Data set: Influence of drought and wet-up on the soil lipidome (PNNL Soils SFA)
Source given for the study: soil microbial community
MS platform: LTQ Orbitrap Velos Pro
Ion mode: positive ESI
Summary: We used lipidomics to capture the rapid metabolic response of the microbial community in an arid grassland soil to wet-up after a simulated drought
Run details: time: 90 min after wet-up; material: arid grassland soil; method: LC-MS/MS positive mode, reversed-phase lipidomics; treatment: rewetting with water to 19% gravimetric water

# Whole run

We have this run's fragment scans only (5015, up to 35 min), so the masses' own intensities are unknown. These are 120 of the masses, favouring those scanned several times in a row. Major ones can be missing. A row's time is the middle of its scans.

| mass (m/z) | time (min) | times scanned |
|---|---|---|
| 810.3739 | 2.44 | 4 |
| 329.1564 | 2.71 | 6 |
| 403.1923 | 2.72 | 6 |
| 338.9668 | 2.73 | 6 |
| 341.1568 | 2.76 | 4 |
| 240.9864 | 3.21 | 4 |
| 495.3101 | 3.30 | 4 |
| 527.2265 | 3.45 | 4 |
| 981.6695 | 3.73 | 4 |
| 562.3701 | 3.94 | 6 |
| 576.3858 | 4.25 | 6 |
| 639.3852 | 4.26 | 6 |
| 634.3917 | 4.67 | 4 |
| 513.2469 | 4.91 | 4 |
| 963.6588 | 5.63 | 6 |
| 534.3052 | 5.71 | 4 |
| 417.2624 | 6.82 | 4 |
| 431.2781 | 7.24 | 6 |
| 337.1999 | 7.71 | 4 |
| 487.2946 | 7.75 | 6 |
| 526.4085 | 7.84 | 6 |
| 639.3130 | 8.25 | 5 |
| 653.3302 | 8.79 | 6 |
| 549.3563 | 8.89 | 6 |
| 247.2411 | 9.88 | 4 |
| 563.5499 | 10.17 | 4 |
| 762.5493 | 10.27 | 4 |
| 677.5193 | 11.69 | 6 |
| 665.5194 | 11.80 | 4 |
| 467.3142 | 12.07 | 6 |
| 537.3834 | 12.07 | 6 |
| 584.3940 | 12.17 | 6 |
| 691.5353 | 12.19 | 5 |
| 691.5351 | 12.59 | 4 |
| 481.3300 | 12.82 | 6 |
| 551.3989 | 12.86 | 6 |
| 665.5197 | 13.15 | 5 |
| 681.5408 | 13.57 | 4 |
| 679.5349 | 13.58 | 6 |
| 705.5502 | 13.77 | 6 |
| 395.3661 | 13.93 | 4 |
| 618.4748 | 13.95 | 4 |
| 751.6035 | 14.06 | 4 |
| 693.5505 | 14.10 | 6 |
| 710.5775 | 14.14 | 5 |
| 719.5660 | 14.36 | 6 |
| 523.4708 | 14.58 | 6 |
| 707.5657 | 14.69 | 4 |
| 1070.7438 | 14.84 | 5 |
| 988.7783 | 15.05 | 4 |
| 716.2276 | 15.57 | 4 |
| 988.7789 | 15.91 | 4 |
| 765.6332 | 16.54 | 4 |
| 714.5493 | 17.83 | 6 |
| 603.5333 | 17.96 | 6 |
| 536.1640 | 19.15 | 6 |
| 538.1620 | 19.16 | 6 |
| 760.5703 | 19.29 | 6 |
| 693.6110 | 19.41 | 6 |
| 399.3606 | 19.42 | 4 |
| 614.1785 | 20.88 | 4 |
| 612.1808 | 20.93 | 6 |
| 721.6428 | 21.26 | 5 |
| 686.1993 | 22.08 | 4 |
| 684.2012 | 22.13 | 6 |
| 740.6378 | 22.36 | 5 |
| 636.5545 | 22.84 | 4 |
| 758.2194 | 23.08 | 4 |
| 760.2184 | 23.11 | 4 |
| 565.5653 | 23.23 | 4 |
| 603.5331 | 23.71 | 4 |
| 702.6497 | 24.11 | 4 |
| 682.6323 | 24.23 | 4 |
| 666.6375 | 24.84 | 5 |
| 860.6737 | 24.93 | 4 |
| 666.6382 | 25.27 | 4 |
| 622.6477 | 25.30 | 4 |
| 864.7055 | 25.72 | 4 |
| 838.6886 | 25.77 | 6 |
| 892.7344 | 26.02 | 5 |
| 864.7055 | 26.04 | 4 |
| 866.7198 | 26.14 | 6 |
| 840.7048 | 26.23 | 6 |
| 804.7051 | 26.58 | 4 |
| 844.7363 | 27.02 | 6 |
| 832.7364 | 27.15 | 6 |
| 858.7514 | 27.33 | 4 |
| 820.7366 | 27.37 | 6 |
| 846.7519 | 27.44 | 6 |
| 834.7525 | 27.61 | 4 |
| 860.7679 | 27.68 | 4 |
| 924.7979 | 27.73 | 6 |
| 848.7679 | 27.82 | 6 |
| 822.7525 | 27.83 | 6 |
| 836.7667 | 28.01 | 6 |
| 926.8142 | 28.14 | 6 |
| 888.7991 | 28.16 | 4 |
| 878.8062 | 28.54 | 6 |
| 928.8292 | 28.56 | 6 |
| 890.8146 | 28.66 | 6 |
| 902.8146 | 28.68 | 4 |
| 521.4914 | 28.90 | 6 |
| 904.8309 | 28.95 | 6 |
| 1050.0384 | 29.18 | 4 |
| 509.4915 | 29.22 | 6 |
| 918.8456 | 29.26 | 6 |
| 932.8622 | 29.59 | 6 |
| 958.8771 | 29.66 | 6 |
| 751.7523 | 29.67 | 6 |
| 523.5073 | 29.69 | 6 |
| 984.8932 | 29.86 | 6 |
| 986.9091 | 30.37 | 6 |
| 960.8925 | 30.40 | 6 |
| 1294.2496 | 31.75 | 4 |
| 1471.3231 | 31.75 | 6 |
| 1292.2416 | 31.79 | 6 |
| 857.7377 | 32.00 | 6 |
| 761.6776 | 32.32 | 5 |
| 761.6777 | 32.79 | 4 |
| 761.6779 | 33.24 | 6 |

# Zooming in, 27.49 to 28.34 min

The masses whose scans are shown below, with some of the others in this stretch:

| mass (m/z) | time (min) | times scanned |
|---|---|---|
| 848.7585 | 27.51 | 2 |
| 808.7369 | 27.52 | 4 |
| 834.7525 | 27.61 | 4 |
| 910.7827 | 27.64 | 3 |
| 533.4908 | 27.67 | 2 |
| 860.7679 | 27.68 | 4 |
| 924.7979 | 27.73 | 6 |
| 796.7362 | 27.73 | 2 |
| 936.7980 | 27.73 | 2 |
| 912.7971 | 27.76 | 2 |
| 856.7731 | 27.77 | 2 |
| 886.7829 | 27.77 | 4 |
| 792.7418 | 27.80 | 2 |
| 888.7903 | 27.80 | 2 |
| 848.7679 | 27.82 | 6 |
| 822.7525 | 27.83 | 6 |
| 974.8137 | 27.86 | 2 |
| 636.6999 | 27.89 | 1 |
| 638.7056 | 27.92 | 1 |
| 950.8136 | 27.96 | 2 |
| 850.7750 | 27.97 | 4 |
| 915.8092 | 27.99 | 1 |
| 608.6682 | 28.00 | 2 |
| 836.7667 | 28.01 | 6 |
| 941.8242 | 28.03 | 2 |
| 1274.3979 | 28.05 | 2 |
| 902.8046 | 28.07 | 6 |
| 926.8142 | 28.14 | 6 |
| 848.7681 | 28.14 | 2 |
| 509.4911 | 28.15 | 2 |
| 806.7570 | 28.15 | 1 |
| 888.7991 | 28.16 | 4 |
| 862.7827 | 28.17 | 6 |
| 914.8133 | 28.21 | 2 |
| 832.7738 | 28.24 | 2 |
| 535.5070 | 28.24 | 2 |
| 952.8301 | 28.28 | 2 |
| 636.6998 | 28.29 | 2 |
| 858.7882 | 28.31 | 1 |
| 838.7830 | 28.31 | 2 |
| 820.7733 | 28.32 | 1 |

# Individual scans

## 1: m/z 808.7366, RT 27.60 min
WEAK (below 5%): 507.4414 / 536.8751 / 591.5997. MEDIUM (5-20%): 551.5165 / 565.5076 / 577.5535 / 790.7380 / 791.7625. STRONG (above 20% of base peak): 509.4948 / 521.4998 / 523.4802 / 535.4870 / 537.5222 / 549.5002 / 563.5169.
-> Ion formula probably C50H98NO6+.

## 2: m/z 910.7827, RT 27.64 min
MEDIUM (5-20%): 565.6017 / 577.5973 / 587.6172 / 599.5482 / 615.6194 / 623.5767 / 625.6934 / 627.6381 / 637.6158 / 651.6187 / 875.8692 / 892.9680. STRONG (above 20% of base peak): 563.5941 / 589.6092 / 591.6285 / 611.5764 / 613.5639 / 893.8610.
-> Ion formula probably C58H104NO6+.

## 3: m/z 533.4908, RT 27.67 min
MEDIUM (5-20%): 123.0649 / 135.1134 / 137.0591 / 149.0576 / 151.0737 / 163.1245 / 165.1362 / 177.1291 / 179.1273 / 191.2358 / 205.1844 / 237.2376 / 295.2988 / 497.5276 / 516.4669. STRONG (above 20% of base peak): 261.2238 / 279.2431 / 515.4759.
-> Ion formula probably C35H65O3+. A better scan would help confirm this.

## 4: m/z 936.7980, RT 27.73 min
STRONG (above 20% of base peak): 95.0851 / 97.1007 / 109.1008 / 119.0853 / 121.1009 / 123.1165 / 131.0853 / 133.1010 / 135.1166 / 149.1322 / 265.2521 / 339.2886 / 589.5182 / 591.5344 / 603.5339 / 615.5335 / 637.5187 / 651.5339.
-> Lipid: TG 57:7 (C60H102O6, [M+NH4]+). Sum composition; the individual chains are not resolved.
Fragment ions: 95.0851: C7H11+ | 97.1007: C7H13+ | 109.1008: C8H13+ | 119.0853: C9H11+ | 121.1009: C9H13+ | 123.1165: C9H15+ | 131.0853: C10H11+ | 133.1010: C10H13+ | 135.1166: C10H15+ | 149.1322: C11H17+ | 265.2521: C18H33O+ | 339.2886: C21H39O3+ | 589.5182: C38H69O4+ | 591.5344: C38H71O4+ | 603.5339: C39H71O4+ | 615.5335: C40H71O4+ | 637.5187: C42H69O4+ | 651.5339: C43H71O4+

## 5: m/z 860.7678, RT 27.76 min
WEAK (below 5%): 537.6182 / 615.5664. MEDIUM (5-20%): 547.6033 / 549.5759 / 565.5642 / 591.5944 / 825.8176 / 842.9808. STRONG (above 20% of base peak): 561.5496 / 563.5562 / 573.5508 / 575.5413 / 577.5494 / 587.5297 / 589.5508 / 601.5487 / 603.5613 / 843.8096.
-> Ion formula probably C54H102NO6+. A better scan would help confirm this.

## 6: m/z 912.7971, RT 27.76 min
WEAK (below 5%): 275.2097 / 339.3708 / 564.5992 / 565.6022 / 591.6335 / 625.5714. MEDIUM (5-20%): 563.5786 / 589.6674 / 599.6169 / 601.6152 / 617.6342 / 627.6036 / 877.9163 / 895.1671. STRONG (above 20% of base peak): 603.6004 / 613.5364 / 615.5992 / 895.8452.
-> Ion formula probably C58H106NO6+.

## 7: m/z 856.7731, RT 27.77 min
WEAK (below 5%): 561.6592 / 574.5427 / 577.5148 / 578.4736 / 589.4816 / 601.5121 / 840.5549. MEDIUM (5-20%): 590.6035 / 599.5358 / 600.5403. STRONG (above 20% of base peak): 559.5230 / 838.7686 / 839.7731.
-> C55H102NO5+; most likely C55H101NO5 as [M+H]+. No structure assigned. Estimated probability 0.76.
Ranked candidates for C55H101NO5 [M+H]+: CCCCCC=CCC=CCCCCCCCC(=O)OCCCCCCCCCCC=CCCCCCCCCCC(=O)NC(CO)C(O)C=CCCCCCCCCCC: 0.04 | CCCCCC=CCC=CCCCCCCCC(=O)OCCCCCCCCC=CCCCCCCCCCC(=O)NC(CO)C(O)C=CCCCCCCCCCCCC: 0.04 | CCCCCC=CCC=CCCCCCCCC(=O)OCCCCCCCCCCCC=CCCCCCCCCCC(=O)NC(CO)C(O)C=CCCCCCCCCC: 0.03 | CCCCCC=CCC=CCCCCCCCC(=O)OCCCCCCCCCCCC=CCCCCCCCC(=O)NC(CO)C(O)C=CCCCCCCCCCCC: 0.03 | not listed: 0.86
Fragment ions: 589.4816: C37H65O5+ | 599.5358: C40H71O3+ | 839.7731: C55H101NO4+•

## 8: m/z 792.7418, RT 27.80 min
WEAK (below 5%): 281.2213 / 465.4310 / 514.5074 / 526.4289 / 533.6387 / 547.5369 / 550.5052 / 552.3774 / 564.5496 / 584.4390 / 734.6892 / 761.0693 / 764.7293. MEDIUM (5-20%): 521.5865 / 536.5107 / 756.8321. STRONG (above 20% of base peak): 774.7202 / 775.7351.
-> C50H98NO5+; most likely C50H97NO5 as [M+H]+. No structure assigned.

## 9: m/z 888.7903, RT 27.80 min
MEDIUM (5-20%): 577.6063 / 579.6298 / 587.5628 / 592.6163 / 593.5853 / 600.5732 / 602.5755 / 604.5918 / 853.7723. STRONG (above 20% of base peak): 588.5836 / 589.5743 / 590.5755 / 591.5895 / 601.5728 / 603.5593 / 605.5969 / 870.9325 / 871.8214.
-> Ion formula probably C56H104NO6+. What was isolated is the M+2 isotope of that ion.

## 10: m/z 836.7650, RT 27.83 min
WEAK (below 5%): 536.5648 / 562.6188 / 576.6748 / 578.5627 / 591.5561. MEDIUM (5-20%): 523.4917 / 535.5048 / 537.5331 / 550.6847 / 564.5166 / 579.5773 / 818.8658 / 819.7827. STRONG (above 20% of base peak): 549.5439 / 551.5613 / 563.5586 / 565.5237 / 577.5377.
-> The ion is C52H102NO6+. A better scan would help confirm this.

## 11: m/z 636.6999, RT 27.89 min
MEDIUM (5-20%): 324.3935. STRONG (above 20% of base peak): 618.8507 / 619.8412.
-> Ion formula probably C43H90NO+.

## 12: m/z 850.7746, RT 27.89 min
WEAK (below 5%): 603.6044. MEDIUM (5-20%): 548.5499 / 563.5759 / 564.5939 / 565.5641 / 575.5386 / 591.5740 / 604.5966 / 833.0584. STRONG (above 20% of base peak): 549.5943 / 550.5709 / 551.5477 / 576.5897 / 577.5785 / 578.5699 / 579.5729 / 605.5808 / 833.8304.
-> The ion is C53H102NO6+. What was isolated is the M+2 isotope of that ion.

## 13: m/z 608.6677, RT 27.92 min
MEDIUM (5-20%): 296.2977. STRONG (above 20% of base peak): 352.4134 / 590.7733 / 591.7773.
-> Ion formula probably C41H86NO+. A better scan would help confirm this.

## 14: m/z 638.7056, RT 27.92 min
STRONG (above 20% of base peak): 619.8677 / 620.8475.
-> Likely inorganic or metal-containing ion. A better scan would help confirm this. Estimated probability 0.78.

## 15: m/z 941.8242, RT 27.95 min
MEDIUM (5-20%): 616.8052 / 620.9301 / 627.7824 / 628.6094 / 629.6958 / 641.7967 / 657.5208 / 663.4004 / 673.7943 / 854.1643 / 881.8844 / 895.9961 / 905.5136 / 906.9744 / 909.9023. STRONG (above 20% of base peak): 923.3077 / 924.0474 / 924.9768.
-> Ion formula probably C59H109N2O6+. This ion alone may not settle the call.

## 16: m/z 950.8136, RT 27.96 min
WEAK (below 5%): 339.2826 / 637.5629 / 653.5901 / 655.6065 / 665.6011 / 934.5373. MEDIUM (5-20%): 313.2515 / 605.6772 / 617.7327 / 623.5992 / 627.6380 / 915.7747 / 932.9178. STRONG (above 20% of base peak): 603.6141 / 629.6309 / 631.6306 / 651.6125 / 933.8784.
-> Ion formula probably C61H108NO6+.

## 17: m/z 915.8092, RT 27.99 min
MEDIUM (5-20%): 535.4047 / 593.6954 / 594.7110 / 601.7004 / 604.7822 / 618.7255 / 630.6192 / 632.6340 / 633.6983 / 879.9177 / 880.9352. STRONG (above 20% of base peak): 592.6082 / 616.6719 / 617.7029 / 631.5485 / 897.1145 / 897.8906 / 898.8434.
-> Ion formula probably C57H107N2O6+. This ion alone may not settle the call.

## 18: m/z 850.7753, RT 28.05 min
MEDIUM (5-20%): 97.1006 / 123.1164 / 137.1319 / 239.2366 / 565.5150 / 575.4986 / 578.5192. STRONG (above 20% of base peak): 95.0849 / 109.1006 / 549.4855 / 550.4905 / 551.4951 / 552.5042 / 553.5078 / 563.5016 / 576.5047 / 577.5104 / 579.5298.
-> Ion formula probably C53H102NO6+. What was isolated is the M+2 isotope of that ion.

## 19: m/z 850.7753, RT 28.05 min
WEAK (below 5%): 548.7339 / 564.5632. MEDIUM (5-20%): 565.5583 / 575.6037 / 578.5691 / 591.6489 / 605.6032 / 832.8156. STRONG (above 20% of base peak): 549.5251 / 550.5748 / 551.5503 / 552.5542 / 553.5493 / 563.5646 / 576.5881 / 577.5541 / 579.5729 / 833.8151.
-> Ion formula probably C53H102NO6+. What was isolated is the M+2 isotope of that ion.

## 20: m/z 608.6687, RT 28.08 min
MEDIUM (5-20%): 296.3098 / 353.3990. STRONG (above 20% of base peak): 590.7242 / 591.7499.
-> Likely inorganic or metal-containing ion. A better scan would help confirm this. Estimated probability 0.78.

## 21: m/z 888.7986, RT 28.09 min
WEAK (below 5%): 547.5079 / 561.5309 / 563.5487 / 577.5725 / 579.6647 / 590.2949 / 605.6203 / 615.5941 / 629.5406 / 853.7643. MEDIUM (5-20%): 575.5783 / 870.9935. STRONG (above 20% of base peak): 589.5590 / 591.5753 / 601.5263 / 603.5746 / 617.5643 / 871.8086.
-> The ion is C56H106NO6+.

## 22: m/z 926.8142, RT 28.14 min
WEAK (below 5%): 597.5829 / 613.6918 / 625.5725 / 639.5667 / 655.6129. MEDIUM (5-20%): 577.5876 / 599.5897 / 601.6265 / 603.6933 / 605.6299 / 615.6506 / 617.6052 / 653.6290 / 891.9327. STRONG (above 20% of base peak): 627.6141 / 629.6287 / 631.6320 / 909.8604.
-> Ion formula probably C59H108NO6+.

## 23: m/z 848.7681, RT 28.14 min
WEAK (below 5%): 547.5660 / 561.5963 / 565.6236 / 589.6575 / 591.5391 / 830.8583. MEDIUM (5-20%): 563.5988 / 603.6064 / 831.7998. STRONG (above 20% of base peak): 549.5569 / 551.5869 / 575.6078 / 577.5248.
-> The ion is C53H102NO6+. A better scan would help confirm this.

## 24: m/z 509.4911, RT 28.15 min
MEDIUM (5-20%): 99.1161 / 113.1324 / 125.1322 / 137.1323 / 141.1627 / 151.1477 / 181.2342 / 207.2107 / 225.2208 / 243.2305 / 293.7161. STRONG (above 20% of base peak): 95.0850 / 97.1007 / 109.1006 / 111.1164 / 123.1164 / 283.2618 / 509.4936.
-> Ion formula probably C33H65O3+. Estimated probability 0.66.
Fragment ions: 95.0850: C7H11+ | 97.1007: C7H13+ | 99.1161: C7H15+ | 109.1006: C8H13+ | 111.1164: C8H15+ | 113.1324: C8H17+ | 123.1164: C9H15+ | 125.1322: C9H17+ | 137.1323: C10H17+ | 141.1627: C10H21+ | 151.1477: C11H19+ | 207.2107: C15H27+ | 225.2208: C15H29O+ | 243.2305: C15H31O2+ | 283.2618: C18H35O2+ | 509.4936: precursor

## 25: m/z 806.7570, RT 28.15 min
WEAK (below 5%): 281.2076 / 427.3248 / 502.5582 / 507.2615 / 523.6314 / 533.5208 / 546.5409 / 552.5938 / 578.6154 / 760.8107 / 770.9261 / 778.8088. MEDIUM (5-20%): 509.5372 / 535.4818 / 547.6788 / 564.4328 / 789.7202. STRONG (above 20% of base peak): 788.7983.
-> Ion formula probably C51H100NO5+.

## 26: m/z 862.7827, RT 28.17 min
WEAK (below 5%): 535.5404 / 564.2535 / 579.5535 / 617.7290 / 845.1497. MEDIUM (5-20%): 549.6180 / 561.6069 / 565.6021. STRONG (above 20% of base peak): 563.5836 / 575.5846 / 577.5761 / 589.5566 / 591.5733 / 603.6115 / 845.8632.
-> Ion formula probably C54H104NO6+.

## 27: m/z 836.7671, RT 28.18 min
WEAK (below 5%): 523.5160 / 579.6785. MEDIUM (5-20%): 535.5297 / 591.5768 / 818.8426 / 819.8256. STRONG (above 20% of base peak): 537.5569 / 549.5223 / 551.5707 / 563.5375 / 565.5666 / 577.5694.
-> C52H102NO6+; most likely C52H98O6 as [M+NH4]+. No structure assigned. A better scan would help confirm this. Estimated probability 0.93.
Fragment ions: 537.5569: C36H73O2+ | 549.5223: C36H69O3+ | 563.5375: C37H71O3+

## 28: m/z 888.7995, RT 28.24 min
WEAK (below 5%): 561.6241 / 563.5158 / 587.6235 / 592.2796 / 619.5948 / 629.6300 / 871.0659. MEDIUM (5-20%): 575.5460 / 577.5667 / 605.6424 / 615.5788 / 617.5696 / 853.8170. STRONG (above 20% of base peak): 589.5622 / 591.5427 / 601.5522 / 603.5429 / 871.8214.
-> The ion is C56H106NO6+.

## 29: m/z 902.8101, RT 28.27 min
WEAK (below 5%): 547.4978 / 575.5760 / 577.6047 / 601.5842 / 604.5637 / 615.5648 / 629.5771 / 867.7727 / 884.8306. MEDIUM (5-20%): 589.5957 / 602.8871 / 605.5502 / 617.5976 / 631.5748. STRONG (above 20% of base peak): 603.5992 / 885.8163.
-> Ion formula probably C57H108NO6+. A better scan would help confirm this.

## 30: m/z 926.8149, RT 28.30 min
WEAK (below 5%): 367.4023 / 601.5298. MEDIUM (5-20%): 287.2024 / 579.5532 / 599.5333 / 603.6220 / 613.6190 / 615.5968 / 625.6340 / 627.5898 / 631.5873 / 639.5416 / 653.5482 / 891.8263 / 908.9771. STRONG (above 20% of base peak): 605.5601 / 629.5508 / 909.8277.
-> The ion is C59H108NO6+.

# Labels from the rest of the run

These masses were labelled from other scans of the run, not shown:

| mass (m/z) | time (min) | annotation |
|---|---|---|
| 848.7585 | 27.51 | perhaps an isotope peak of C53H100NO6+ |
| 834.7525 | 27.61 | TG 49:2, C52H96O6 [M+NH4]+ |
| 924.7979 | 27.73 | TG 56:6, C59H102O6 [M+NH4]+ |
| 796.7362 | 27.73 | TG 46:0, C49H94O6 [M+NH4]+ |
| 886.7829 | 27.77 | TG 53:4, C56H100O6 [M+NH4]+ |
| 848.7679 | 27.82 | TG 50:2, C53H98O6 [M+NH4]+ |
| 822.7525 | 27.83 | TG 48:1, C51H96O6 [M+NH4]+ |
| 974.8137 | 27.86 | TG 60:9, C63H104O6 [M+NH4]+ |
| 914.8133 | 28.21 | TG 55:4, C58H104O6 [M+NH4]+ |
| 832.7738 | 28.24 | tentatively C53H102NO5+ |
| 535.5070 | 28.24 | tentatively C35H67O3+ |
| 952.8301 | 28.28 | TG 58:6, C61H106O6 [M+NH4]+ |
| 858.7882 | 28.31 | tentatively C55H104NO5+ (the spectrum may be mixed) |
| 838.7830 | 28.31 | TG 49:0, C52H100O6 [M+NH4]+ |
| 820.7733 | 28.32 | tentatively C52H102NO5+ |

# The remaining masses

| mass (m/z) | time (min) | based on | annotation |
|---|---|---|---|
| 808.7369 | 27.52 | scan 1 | tentatively C50H98NO6+ |
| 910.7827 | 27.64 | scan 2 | tentatively C58H104NO6+ |
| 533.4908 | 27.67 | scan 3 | tentatively C35H65O3+ |
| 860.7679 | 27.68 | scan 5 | tentatively C54H102NO6+ |
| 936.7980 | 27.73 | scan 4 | TG 57:7, C60H102O6 [M+NH4]+ |
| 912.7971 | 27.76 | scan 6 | tentatively C58H106NO6+ |
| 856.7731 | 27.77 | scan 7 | probably C55H101NO5 [M+H]+ |
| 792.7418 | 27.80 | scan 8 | probably C50H97NO5 [M+H]+ |
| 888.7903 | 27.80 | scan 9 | perhaps an isotope peak of C56H104NO6+ |
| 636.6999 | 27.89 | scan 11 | tentatively C43H90NO+ |
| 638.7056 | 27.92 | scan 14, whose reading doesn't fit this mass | not assigned |
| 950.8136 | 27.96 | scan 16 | tentatively C61H108NO6+ |
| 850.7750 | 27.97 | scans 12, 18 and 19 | perhaps an isotope peak of C53H102NO6+ |
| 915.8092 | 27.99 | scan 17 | tentatively C57H107N2O6+ |
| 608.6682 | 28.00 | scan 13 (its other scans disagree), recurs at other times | tentatively C41H86NO+ (perhaps background, or a peak's tail) |
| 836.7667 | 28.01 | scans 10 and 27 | probably C52H98O6 [M+NH4]+ |
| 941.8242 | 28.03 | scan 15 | tentatively C59H109N2O6+ |
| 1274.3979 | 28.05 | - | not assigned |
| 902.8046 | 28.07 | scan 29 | tentatively C57H108NO6+ |
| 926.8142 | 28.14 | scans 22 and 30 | tentatively C59H108NO6+ |
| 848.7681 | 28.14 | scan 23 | probably C53H102NO6+ |
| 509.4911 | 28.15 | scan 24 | tentatively C33H65O3+ |
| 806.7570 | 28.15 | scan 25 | tentatively C51H100NO5+ |
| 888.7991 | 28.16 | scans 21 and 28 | probably C56H106NO6+ |
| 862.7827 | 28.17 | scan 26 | tentatively C54H104NO6+ |
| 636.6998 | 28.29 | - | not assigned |